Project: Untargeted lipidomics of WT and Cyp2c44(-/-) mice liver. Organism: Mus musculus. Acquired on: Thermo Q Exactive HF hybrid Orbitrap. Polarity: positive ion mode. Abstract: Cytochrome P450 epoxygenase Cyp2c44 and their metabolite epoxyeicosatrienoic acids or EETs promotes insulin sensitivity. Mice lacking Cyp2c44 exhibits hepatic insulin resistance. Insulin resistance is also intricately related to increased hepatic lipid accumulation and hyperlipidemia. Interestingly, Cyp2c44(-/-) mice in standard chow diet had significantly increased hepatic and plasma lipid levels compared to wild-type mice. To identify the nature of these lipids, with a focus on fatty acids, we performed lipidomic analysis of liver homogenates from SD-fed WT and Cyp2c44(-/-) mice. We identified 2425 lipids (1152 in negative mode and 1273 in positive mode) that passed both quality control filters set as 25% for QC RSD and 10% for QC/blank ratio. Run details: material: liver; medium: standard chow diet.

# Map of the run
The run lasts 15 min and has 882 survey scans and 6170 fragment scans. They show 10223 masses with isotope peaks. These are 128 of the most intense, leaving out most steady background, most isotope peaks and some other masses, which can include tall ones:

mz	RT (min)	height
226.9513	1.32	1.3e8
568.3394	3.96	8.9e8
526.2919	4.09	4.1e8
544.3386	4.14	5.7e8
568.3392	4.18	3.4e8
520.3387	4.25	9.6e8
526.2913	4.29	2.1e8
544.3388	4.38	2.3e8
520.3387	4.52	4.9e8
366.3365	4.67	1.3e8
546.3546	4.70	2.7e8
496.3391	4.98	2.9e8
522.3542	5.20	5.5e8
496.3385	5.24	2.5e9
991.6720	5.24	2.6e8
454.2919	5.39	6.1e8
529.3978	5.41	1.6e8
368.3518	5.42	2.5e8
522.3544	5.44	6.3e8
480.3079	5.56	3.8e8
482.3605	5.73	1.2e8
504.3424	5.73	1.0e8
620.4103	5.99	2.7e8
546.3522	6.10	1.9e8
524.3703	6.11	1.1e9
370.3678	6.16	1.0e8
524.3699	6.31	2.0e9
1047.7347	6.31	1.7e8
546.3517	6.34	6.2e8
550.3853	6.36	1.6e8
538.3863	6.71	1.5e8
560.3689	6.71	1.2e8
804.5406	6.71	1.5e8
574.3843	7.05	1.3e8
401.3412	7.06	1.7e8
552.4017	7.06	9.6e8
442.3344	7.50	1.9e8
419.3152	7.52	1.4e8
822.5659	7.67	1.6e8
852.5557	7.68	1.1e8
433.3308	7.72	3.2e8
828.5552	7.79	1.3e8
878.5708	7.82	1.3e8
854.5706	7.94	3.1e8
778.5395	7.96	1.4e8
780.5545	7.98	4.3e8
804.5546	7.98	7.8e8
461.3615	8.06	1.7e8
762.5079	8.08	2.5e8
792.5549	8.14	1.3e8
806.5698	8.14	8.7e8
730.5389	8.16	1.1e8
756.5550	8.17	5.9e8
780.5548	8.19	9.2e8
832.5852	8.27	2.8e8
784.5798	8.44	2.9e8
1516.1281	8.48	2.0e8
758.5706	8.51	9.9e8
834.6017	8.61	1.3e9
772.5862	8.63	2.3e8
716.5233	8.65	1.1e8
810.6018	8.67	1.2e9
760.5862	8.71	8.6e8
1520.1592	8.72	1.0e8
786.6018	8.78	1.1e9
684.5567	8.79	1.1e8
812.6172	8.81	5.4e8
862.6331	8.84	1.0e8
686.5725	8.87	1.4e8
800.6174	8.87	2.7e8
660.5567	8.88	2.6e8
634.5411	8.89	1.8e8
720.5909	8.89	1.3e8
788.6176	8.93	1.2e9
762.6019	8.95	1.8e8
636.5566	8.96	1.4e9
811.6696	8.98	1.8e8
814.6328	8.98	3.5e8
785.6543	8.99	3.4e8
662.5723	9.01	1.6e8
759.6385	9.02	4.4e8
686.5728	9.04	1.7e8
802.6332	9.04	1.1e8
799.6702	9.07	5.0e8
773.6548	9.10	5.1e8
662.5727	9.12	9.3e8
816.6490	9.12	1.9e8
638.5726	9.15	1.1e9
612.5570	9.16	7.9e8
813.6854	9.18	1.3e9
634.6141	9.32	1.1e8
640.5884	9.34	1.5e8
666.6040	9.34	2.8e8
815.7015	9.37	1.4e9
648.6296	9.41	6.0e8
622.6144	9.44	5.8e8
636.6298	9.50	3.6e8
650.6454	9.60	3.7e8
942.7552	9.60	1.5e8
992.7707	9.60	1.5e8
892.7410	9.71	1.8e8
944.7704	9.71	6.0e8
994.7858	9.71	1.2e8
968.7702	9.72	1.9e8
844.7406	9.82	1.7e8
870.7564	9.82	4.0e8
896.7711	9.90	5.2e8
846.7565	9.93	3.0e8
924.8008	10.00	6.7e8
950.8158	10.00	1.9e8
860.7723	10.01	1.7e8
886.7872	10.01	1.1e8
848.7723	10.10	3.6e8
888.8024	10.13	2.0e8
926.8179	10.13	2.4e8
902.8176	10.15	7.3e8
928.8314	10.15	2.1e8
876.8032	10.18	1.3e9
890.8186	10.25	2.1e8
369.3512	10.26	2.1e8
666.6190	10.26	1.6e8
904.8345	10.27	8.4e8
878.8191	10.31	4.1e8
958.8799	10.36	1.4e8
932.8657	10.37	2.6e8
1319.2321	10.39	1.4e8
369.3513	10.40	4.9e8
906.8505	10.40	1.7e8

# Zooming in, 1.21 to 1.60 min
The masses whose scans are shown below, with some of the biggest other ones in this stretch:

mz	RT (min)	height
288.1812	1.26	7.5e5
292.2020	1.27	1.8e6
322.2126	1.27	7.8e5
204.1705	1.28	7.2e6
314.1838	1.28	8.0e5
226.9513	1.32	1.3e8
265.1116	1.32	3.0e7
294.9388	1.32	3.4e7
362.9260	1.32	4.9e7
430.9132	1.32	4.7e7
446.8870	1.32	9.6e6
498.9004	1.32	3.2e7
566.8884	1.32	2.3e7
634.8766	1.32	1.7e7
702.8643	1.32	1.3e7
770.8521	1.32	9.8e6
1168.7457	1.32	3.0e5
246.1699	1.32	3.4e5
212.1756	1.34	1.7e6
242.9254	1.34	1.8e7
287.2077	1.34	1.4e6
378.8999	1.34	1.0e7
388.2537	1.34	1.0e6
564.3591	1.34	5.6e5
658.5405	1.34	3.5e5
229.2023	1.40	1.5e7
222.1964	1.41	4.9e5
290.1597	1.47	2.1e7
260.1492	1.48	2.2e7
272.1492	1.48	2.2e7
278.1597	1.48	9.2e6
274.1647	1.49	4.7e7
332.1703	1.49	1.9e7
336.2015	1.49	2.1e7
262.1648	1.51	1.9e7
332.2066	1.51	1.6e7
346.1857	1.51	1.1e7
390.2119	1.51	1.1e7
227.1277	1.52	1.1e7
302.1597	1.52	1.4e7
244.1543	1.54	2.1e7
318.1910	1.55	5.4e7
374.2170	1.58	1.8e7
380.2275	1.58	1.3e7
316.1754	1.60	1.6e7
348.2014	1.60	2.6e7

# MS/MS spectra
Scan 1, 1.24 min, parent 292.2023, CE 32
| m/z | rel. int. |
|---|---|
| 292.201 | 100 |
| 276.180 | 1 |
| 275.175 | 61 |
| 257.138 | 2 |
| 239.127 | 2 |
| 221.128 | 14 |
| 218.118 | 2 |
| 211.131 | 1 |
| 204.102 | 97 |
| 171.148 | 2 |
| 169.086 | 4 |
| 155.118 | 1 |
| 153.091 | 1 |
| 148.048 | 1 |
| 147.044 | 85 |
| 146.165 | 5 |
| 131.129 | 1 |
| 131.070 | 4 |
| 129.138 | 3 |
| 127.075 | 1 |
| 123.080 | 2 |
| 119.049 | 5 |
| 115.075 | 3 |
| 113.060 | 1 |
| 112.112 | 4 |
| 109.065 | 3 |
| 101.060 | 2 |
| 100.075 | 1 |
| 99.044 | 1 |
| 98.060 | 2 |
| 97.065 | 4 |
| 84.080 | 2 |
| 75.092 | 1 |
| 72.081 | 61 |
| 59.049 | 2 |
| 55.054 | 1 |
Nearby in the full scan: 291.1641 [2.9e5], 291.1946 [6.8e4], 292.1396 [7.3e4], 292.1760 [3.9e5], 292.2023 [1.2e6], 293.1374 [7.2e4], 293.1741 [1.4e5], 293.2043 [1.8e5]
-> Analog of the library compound (NCCCCNCCCNC(=O)C=Cc1ccccc1); mass difference +15.9949, +O. So [M+H]+ of C16H25N3O2. Probably an extra oxygen (hydroxylated or oxidized form); the site is not known. The link is tentative.
Peaks: 292.201 = precursor; 275.175 = C16H23N2O2+ loss of NH3; 221.128 = C12H17N2O2+ loss of C4H9N; 204.102 = C12H14NO2+ loss of C4H12N2; 147.044 = C9H7O2+; 119.049 = C8H7O+; 112.112 = C7H14N+; 72.081 = C4H10N+

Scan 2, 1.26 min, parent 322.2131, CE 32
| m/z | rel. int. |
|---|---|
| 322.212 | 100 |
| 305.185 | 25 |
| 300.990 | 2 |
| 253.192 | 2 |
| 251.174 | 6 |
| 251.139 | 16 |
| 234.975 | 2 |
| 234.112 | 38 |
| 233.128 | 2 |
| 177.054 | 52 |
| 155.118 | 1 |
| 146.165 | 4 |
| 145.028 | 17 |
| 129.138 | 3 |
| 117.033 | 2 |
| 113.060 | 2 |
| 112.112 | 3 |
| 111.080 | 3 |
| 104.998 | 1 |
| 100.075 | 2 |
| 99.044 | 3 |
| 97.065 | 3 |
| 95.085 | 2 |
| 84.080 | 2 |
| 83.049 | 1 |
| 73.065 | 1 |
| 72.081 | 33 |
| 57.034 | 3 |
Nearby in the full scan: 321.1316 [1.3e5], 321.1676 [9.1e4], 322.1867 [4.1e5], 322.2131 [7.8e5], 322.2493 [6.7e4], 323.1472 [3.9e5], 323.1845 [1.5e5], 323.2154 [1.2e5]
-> Ion C17H28N3O3+, likely [M+H]+ of C17H27N3O3; structure open.
Peaks: 322.212 = precursor; 305.185 = C17H25N2O3+ loss of NH3; 251.174 = C14H23N2O2+ loss of C3H5NO; 251.139 = C13H19N2O3+ loss of C4H9N; 234.112 = C13H16NO3+ loss of C4H12N2; 177.054 = C10H9O3+; 146.165 = C7H20N3+; 145.028 = C9H5O2+; 129.138 = C7H17N2+; 117.033 = C8H5O+; 112.112 = C7H14N+; 111.080 = C7H11O+; 99.044 = C5H7O2+; 97.065 = C6H9O+; 95.085 = C7H11+; 72.081 = C4H10N+; 57.034 = C3H5O+
Candidates for C17H27N3O3 [M+H]+, with the chance of each: COc1cc(C=CC(=O)NCCCNCCCCN)ccc1O (in silico), p=0.18; COc1cc(C=CC(=O)NCCCCNCCCN)ccc1O, p=0.16; none of these, p=0.66

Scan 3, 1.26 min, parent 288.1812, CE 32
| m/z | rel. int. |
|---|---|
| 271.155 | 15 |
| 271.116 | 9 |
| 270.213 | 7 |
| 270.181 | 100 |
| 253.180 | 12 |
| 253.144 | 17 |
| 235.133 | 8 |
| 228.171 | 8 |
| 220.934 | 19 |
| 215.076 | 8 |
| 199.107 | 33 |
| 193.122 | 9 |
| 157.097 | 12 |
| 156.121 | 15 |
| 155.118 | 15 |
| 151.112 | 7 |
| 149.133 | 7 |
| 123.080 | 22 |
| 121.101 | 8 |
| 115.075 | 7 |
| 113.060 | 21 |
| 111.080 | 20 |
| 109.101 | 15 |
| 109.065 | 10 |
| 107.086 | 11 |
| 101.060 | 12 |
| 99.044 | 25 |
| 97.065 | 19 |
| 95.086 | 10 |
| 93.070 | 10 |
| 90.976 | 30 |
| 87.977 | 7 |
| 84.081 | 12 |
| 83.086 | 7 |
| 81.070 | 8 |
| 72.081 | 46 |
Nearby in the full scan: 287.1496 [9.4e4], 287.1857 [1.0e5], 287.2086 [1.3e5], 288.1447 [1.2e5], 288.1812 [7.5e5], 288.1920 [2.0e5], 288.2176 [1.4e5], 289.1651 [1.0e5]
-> Tentative composition C14H26NO5+. The call may need more than this one scan.
Peaks: 271.155 = C14H23O5+ loss of NH3; 253.144 = C14H21O4+ loss of H2O + NH3; 235.133 = C14H19O3+ loss of 2 H2O + NH3; 193.122 = C12H17O2+; 151.112 = C10H15O+; 149.133 = C11H17+; 115.075 = C6H11O2+; 113.060 = C6H9O2+; 111.080 = C7H11O+; 109.101 = C8H13+; 109.065 = C7H9O+; 107.086 = C8H11+; 101.060 = C5H9O2+; 99.044 = C5H7O2+; 97.065 = C6H9O+; 95.086 = C7H11+; 93.070 = C7H9+; 83.086 = C6H11+; 81.070 = C6H9+

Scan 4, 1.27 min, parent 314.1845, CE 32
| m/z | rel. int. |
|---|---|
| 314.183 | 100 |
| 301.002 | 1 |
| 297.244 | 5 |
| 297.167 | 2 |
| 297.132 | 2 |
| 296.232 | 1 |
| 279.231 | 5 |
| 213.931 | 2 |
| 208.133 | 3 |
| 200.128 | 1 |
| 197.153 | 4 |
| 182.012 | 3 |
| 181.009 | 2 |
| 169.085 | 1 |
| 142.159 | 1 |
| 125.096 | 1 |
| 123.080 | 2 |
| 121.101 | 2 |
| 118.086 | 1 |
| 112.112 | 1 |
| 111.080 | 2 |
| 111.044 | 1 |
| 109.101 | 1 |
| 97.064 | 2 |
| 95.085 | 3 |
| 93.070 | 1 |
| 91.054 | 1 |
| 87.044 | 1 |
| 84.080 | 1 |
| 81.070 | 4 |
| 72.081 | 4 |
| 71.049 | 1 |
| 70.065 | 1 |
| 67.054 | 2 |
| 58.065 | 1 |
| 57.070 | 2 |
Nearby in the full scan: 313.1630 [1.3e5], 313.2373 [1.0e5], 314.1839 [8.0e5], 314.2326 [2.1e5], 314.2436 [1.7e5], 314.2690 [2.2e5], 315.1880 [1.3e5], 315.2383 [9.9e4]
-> Elutes with scan 1, and together they fit one molecule, C16H25N3O2, as [M+H]+ there and [M+Na]+ here. That would make the ion C16H25N3NaO2+.
Peaks: 314.183 = precursor; 208.133 = C12H18NO2+; 200.128 = C11H17N2Na+•; 197.153 = C12H21O2+; 142.159 = C9H20N+; 125.096 = C8H13O+; 118.086 = C5H12NO2+; 112.112 = C7H14N+; 111.080 = C7H11O+; 111.044 = C6H7O2+; 109.101 = C8H13+; 97.064 = C6H9O+; 95.085 = C7H11+; 93.070 = C7H9+; 91.054 = C7H7+; 87.044 = C4H7O2+; 84.080 = C5H10N+; 81.070 = C6H9+; 72.081 = C4H10N+; 71.049 = C4H7O+; 70.065 = C4H8N+; 67.054 = C5H7+; 58.065 = C3H8N+; 57.070 = C4H9+

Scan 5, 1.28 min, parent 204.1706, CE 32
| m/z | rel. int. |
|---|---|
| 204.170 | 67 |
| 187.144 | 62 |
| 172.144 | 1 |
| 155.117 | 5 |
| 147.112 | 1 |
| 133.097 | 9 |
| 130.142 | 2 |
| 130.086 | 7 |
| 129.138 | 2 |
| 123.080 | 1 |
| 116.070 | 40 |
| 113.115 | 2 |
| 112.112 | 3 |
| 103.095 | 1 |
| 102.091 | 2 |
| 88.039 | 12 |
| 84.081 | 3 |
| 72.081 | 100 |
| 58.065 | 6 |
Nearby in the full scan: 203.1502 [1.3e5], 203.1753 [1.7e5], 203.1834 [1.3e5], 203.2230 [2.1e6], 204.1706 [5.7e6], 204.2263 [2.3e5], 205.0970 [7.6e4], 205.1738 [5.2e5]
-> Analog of 3-hydroxypropionyl spermidine (NCCCNCCCCNC(=O)CCO); mass difference -14.0157, -CH2. Likely C9H21N3O2, observed as [M+H]+. Likely change: one CH2 fewer (demethylated form or lower homolog).
Peaks: 204.170 = precursor; 187.144 = C9H19N2O2+ loss of NH3; 172.144 = C8H18N3O+ loss of CH4O; 155.117 = C8H15N2O+; 147.112 = C6H15N2O2+ loss of C3H7N; 133.097 = C5H13N2O2+ loss of C4H9N; 130.086 = C6H12NO2+ loss of C3H10N2; 129.138 = C7H17N2+ loss of C2H5NO2; 116.070 = C5H10NO2+ loss of C4H12N2; 112.112 = C7H14N+ loss of C2H8N2O2; 88.039 = C3H6NO2+; 84.081 = C5H10N+; 72.081 = C4H10N+; 58.065 = C3H8N+

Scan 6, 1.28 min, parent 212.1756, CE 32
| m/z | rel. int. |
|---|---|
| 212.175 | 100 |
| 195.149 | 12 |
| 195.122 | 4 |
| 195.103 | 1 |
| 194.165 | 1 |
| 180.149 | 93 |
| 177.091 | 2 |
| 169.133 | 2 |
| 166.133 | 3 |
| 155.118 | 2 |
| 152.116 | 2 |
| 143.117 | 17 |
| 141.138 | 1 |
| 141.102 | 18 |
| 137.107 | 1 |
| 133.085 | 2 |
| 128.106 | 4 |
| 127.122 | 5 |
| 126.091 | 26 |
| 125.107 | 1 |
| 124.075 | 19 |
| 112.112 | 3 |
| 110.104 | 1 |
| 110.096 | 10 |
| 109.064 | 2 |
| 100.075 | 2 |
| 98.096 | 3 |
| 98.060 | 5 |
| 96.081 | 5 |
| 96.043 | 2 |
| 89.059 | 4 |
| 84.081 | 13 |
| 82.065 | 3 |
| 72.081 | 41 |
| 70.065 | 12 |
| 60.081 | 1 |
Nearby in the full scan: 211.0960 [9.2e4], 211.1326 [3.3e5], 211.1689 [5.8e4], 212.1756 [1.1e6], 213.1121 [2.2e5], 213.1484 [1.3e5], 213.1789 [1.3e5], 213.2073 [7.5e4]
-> Composition C11H22N3O+; not identified further.
Peaks: 212.175 = precursor; 195.149 = C11H19N2O+ loss of NH3; 180.149 = C10H18N3+ loss of CH4O; 143.117 = C7H15N2O+ loss of C4H7N; 141.102 = C7H13N2O+ loss of C4H9N; 127.122 = C7H15N2+ loss of C4H7NO; 126.091 = C7H12NO+ loss of C4H10N2; 124.075 = C7H10NO+ loss of C4H12N2; 110.096 = C7H12N+; 98.060 = C5H8NO+; 96.081 = C6H10N+; 84.081 = C5H10N+; 72.081 = C4H10N+; 70.065 = C4H8N+

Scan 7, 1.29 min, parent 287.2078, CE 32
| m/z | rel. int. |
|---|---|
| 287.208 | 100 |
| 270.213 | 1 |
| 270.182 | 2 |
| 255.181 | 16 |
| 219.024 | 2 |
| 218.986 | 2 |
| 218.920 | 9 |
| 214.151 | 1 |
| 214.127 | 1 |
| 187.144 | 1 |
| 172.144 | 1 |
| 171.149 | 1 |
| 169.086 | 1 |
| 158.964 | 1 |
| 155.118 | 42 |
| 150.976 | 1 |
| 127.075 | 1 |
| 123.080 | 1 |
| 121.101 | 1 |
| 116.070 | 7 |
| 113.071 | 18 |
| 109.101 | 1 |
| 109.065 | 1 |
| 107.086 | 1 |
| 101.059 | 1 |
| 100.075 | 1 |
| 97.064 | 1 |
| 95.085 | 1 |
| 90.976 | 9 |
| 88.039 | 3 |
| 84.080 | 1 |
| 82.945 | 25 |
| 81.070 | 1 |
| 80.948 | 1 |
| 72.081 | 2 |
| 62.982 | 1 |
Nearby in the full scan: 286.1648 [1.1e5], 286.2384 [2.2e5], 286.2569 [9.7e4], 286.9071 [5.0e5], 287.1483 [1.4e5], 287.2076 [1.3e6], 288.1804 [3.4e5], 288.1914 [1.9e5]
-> Composition C13H27N4O3+; not identified further.
Peaks: 287.208 = precursor; 270.182 = C13H24N3O3+ loss of NH3; 255.181 = C12H23N4O2+ loss of CH4O; 155.118 = C8H15N2O+; 116.070 = C5H10NO2+; 113.071 = C5H9N2O+; 88.039 = C3H6NO2+; 72.081 = C4H10N+

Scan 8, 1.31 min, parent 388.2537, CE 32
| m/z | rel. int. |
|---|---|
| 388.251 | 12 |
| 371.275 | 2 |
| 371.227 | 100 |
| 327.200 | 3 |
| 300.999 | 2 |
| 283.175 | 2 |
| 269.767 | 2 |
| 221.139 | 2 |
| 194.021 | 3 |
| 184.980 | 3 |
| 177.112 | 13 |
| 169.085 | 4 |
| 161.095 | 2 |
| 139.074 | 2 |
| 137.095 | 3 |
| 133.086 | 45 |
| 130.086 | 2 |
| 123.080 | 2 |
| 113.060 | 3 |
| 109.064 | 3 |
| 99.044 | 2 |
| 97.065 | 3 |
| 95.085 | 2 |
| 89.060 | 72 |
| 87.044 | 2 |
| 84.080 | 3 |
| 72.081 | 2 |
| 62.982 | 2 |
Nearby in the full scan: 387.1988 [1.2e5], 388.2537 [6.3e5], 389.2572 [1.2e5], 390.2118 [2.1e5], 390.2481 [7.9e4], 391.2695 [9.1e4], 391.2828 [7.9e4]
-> [M+NH4]+ of C16H34O9: Octaethylene glycol, OCCOCCOCCOCCOCCOCCOCCOCCO. Class: Organooxygen compounds.
Peaks: 388.251 = precursor; 371.227 = C16H35O9+ loss of NH3; 177.112 = C8H17O4+ (*CCOCCOCCOCCO); 133.086 = C6H13O3+ (*CCOCCOCCO); 89.060 = C4H9O2+ (*CCOCCO)
Candidates for C16H34O9 [M+NH4]+, with the chance of each: Octaethylene glycol, OCCOCCOCCOCCOCCOCCOCCOCCO, p=0.91; none of these, p=0.09

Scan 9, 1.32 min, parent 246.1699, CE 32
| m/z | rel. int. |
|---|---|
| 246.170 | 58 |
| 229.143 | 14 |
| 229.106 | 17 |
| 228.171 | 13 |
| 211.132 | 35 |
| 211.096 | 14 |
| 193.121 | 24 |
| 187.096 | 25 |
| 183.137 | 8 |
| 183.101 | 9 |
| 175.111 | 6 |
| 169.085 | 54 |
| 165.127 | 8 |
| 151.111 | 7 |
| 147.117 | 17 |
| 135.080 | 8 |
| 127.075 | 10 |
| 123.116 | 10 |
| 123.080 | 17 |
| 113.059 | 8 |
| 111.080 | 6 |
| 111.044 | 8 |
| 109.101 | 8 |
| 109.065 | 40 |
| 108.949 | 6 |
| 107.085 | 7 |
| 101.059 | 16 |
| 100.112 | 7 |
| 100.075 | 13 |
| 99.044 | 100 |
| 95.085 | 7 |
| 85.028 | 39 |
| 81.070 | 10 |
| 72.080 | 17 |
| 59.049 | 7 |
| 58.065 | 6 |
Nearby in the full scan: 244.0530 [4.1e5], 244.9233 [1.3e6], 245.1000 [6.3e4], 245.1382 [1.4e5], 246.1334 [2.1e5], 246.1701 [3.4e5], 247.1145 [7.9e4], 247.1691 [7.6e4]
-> Ion C12H24NO4+, likely [M+NH4]+ of C12H20O4; structure open.
Peaks: 246.170 = precursor; 229.143 = C12H21O4+ loss of NH3; 211.132 = C12H19O3+ loss of H2O + NH3; 193.121 = C12H17O2+ loss of 2 H2O + NH3; 187.096 = C9H15O4+ loss of C3H9N; 183.137 = C11H19O2+ loss of CH5NO2; 183.101 = C10H15O3+; 175.111 = C12H15O+; 169.085 = C9H13O3+; 165.127 = C11H17O+; 151.111 = C10H15O+; 147.117 = C11H15+; 135.080 = C9H11O+; 127.075 = C7H11O2+; 113.059 = C6H9O2+; 111.080 = C7H11O+; 111.044 = C6H7O2+; 109.101 = C8H13+; 109.065 = C7H9O+; 107.085 = C8H11+; 101.059 = C5H9O2+; 99.044 = C5H7O2+; 95.085 = C7H11+; 85.028 = C4H5O2+; 81.070 = C6H9+; 59.049 = C3H7O+

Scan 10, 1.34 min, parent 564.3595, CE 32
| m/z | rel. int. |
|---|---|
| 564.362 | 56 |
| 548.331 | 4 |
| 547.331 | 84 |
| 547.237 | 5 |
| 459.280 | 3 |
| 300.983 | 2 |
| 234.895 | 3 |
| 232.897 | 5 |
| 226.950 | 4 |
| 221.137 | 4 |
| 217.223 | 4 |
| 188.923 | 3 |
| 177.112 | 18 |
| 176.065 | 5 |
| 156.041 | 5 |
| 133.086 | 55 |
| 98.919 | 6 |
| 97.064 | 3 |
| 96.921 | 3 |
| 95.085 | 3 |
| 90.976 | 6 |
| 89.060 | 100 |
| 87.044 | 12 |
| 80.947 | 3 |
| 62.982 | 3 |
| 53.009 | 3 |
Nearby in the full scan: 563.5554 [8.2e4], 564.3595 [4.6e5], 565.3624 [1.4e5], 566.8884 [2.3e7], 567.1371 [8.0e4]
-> Tentative: dodecaethylene glycol (C24H50O13, [M+NH4]+), C(O)COCCOCCOCCOCCOCCOCCOCCOCCOCCOCCOCCO, or a close isomer.
Peaks: 564.362 = precursor; 547.331 = C24H51O13+ loss of NH3; 221.137 = C10H21O5+; 177.112 = C8H17O4+; 133.086 = C6H13O3+; 89.060 = C4H9O2+; 87.044 = C4H7O2+

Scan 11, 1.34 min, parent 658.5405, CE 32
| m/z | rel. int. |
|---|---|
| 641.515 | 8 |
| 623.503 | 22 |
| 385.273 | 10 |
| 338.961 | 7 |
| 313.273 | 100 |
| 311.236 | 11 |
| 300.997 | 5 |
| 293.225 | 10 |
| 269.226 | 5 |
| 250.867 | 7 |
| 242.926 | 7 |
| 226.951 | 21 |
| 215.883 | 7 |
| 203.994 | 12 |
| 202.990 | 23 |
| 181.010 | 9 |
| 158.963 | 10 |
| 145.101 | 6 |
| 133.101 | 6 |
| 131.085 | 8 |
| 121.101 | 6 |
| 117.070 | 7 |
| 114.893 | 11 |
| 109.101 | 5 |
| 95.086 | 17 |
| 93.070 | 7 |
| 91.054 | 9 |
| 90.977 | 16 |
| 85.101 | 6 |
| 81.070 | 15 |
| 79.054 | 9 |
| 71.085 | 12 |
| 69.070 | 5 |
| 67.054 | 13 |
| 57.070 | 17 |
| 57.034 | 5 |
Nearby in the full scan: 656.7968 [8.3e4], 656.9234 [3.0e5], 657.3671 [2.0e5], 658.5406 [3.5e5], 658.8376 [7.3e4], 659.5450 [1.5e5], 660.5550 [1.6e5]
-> diacylglycerol; DG 16:0_22:6; C41H68O5; [M+NH4]+.
Peaks: 641.515 = C41H69O5+ loss of NH3; 623.503 = C41H67O4+ loss of H2O + NH3; 385.273 = C25H37O3+; 313.273 = C19H37O3+; 311.236 = C22H31O+; 293.225 = C22H29+; 269.226 = C20H29+; 145.101 = C11H13+; 133.101 = C10H13+; 131.085 = C10H11+; 117.070 = C9H9+; 109.101 = C8H13+; 95.086 = C7H11+; 93.070 = C7H9+; 91.054 = C7H7+; 85.101 = C6H13+; 81.070 = C6H9+; 79.054 = C6H7+; 71.085 = C5H11+; 69.070 = C5H9+; 67.054 = C5H7+; 57.070 = C4H9+; 57.034 = C3H5O+

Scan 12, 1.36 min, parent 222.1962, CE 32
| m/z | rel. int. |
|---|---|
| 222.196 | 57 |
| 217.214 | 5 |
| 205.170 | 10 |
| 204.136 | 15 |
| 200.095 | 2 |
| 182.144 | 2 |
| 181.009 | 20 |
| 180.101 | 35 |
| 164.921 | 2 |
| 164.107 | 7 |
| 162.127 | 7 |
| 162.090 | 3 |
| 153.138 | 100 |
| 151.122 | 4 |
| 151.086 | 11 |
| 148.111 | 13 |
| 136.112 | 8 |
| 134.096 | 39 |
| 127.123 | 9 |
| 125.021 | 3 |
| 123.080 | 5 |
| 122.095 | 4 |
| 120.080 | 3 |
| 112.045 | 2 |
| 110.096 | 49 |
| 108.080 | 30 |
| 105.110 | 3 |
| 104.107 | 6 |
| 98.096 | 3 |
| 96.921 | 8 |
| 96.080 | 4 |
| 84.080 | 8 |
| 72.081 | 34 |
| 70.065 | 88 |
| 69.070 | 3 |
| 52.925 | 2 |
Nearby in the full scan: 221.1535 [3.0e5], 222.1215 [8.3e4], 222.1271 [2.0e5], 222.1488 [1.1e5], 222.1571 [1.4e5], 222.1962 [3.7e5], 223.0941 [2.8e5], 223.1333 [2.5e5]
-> Composition C13H24N3+; not identified further.
Peaks: 222.196 = precursor; 205.170 = C13H21N2+ loss of NH3; 162.127 = C11H16N+ loss of C2H8N2; 153.138 = C9H17N2+ loss of C4H7N; 151.122 = C9H15N2+ loss of C4H9N; 148.111 = C10H14N+ loss of C3H10N2; 136.112 = C9H14N+ loss of C4H10N2; 134.096 = C9H12N+ loss of C4H12N2; 127.123 = C7H15N2+ loss of C6H9N; 110.096 = C7H12N+; 108.080 = C7H10N+; 84.080 = C5H10N+; 72.081 = C4H10N+; 70.065 = C4H8N+

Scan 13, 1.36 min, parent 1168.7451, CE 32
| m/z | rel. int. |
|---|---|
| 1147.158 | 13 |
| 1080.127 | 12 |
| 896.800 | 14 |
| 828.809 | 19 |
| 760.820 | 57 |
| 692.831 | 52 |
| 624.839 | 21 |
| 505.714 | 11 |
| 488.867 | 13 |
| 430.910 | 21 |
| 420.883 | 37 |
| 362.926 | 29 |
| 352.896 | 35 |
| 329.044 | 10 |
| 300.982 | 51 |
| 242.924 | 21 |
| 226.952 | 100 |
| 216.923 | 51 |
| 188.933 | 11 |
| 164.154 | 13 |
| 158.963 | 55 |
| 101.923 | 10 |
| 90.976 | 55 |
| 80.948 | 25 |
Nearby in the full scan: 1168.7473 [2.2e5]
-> Likely salt cluster ion: C16O16ClF24Na10+.

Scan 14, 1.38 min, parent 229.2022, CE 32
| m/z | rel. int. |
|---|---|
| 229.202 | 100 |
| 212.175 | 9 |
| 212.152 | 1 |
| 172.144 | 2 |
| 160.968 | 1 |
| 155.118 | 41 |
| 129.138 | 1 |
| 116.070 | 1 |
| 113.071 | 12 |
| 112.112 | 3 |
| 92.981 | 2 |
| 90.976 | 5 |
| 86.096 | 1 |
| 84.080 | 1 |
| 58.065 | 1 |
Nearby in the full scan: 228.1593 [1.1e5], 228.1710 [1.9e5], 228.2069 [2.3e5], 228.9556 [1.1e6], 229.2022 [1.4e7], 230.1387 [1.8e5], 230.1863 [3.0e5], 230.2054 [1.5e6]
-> Ion C11H25N4O+, likely [M+H]+ of C11H24N4O; structure open.
Peaks: 229.202 = precursor; 212.175 = C11H22N3O+ loss of NH3; 172.144 = C8H18N3O+ loss of C3H7N; 155.118 = C8H15N2O+ loss of C3H10N2; 113.071 = C5H9N2O+; 112.112 = C7H14N+
Candidates for C11H24N4O [M+H]+, with the chance of each: NCCCNCCCCN1CCCNC1=O (in silico), p=0.15; N-(3-aminopropyl)-N'-(3-isocyanatopropyl)butane-1,4-diamine, NCCCNCCCCNCCCN=C=O, p=0.03; none of these, p=0.82

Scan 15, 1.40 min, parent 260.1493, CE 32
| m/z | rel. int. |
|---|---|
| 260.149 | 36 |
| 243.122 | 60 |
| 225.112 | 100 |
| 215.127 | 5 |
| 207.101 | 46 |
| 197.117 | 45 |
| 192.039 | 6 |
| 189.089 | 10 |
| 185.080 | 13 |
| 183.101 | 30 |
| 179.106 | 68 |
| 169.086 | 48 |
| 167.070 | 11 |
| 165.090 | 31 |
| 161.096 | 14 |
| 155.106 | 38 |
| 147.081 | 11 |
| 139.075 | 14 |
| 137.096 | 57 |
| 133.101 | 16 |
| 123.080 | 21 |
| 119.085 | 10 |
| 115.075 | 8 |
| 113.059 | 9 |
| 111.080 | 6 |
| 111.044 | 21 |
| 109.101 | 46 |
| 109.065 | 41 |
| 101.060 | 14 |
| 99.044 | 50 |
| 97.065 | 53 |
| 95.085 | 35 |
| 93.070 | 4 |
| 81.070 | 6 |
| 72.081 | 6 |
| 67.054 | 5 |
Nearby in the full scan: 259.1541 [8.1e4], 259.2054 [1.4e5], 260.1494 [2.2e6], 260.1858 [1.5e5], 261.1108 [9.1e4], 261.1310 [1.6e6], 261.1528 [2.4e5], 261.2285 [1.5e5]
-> Composition C12H22NO5+; not identified further.
Peaks: 260.149 = precursor; 243.122 = C12H19O5+ loss of NH3; 225.112 = C12H17O4+ loss of H2O + NH3; 215.127 = C11H19O4+ loss of CH3NO; 207.101 = C12H15O3+ loss of 2 H2O + NH3; 197.117 = C11H17O3+ loss of CH5NO2; 189.089 = C12H13O2+; 185.080 = C9H13O4+ loss of C3H9NO; 183.101 = C10H15O3+ loss of C2H7NO2; 179.106 = C11H15O2+; 169.086 = C9H13O3+ loss of C3H9NO2; 167.070 = C9H11O3+; 165.090 = C10H13O2+; 161.096 = C11H13O+; 155.106 = C9H15O2+; 147.081 = C10H11O+; 139.075 = C8H11O2+; 137.096 = C9H13O+; 133.101 = C10H13+; 119.085 = C9H11+; 115.075 = C6H11O2+; 113.059 = C6H9O2+; 111.080 = C7H11O+; 111.044 = C6H7O2+; 109.101 = C8H13+; 109.065 = C7H9O+; 101.060 = C5H9O2+; 99.044 = C5H7O2+; 97.065 = C6H9O+; 95.085 = C7H11+; 93.070 = C7H9+; 81.070 = C6H9+; 67.054 = C5H7+

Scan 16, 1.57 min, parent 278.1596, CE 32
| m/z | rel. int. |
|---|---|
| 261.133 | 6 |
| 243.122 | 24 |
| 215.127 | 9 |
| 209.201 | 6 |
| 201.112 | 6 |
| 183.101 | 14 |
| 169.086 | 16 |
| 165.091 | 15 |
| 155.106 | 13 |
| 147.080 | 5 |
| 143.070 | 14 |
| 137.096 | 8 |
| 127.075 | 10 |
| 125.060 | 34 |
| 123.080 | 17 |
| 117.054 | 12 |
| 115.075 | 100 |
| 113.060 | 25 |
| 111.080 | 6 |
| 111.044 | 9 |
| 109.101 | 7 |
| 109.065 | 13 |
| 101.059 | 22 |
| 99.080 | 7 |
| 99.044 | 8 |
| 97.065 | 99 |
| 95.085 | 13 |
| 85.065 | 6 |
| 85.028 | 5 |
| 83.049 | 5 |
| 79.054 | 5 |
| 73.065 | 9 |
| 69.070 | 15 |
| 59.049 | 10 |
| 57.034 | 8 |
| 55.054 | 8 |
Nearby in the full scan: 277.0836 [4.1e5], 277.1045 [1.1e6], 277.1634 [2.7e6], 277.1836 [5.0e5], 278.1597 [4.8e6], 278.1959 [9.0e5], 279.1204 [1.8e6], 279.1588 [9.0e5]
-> Formula candidates: C12H24NO6+ 0.89. Assuming C12H24NO6+: peaks explained: 261.133 C12H21O6+, 243.122 C12H19O5+, 215.127 C11H19O4+, 201.112 C10H17O4+, 183.101 C10H15O3+, 169.086 C9H13O3+, 165.091 C10H13O2+, 155.106 C9H15O2+, 147.080 C10H11O+, 143.070 C7H11O3+, 137.096 C9H13O+, 127.075 C7H11O2+, 125.060 C7H9O2+, 117.054 C5H9O3+, 115.075 C6H11O2+, 113.060 C6H9O2+, 111.080 C7H11O+, 111.044 C6H7O2+, 109.101 C8H13+, 109.065 C7H9O+, 101.059 C5H9O2+, 99.080 C6H11O+, 99.044 C5H7O2+, 97.065 C6H9O+, 95.085 C7H11+, 85.065 C5H9O+, 85.028 C4H5O2+, 83.049 C5H7O+, 79.054 C6H7+, 73.065 C4H9O+, 69.070 C5H9+, 59.049 C3H7O+, 57.034 C3H5O+, 55.054 C4H7+. Precursor loses H2O + NH3 to 243.122.

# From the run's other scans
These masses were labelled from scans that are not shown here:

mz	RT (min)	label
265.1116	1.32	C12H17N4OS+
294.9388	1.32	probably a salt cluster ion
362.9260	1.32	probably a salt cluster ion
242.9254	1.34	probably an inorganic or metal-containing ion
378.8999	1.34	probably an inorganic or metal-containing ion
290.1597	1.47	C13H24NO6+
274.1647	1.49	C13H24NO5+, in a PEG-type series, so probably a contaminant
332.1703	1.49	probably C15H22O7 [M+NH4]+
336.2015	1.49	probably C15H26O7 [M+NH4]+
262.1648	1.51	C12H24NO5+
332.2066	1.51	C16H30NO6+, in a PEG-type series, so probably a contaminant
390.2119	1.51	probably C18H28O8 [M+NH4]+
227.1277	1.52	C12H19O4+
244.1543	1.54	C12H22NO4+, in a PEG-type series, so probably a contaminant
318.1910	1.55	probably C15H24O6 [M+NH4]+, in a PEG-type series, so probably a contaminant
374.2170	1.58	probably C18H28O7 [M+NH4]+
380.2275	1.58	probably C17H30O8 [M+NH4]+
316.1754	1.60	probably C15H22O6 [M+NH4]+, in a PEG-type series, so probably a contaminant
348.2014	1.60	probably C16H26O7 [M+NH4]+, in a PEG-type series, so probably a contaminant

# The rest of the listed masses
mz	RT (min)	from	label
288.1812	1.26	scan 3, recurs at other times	tentatively C14H26NO5+ (perhaps background, or a peak's tail)
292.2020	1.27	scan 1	probably C16H25N3O2 [M+H]+
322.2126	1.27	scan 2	probably C17H27N3O3 [M+H]+
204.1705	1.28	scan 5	probably C9H21N3O2 [M+H]+
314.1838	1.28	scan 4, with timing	probably [M+Na]+ of the molecule that gives 292.2020 (C16H25N3O2)
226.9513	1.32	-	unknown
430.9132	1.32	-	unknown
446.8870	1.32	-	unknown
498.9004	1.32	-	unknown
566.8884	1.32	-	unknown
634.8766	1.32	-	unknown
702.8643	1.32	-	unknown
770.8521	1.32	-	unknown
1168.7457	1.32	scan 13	probably a salt cluster ion
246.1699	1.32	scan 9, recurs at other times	probably C12H20O4 [M+NH4]+ (perhaps background, or a peak's tail)
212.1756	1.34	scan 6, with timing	probably [M+H-NH3]+ of the molecule that gives 229.2023 (C11H24N4O)
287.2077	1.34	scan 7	C13H27N4O3+
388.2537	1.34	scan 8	Octaethylene glycol, C16H34O9 [M+NH4]+, usually a lab contaminant
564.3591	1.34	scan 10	tentatively dodecaethylene glycol or an isomer, C24H50O13 [M+NH4]+, usually a lab contaminant
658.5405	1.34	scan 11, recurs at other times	DG 16:0_22:6, C41H68O5 [M+NH4]+ (perhaps background, or a peak's tail)
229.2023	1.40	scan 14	probably C11H24N4O [M+H]+
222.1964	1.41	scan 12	C13H24N3+
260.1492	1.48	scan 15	C12H22NO5+, in a PEG-type series, so probably a contaminant
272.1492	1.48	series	likely an ethoxylated polymer, one of a series 44.026 Da apart in neutral mass
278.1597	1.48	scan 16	unknown
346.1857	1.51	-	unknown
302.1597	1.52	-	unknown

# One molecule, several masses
- At 1.27 min, 2 masses probably come from one molecule, C16H25N3O2: 292.2020 [M+H]+ and 314.1838 [M+Na]+.
- At 1.40 min, 2 masses probably come from one molecule, C11H24N4O: 229.2023 [M+H]+ and 212.1756 [M+H-NH3]+.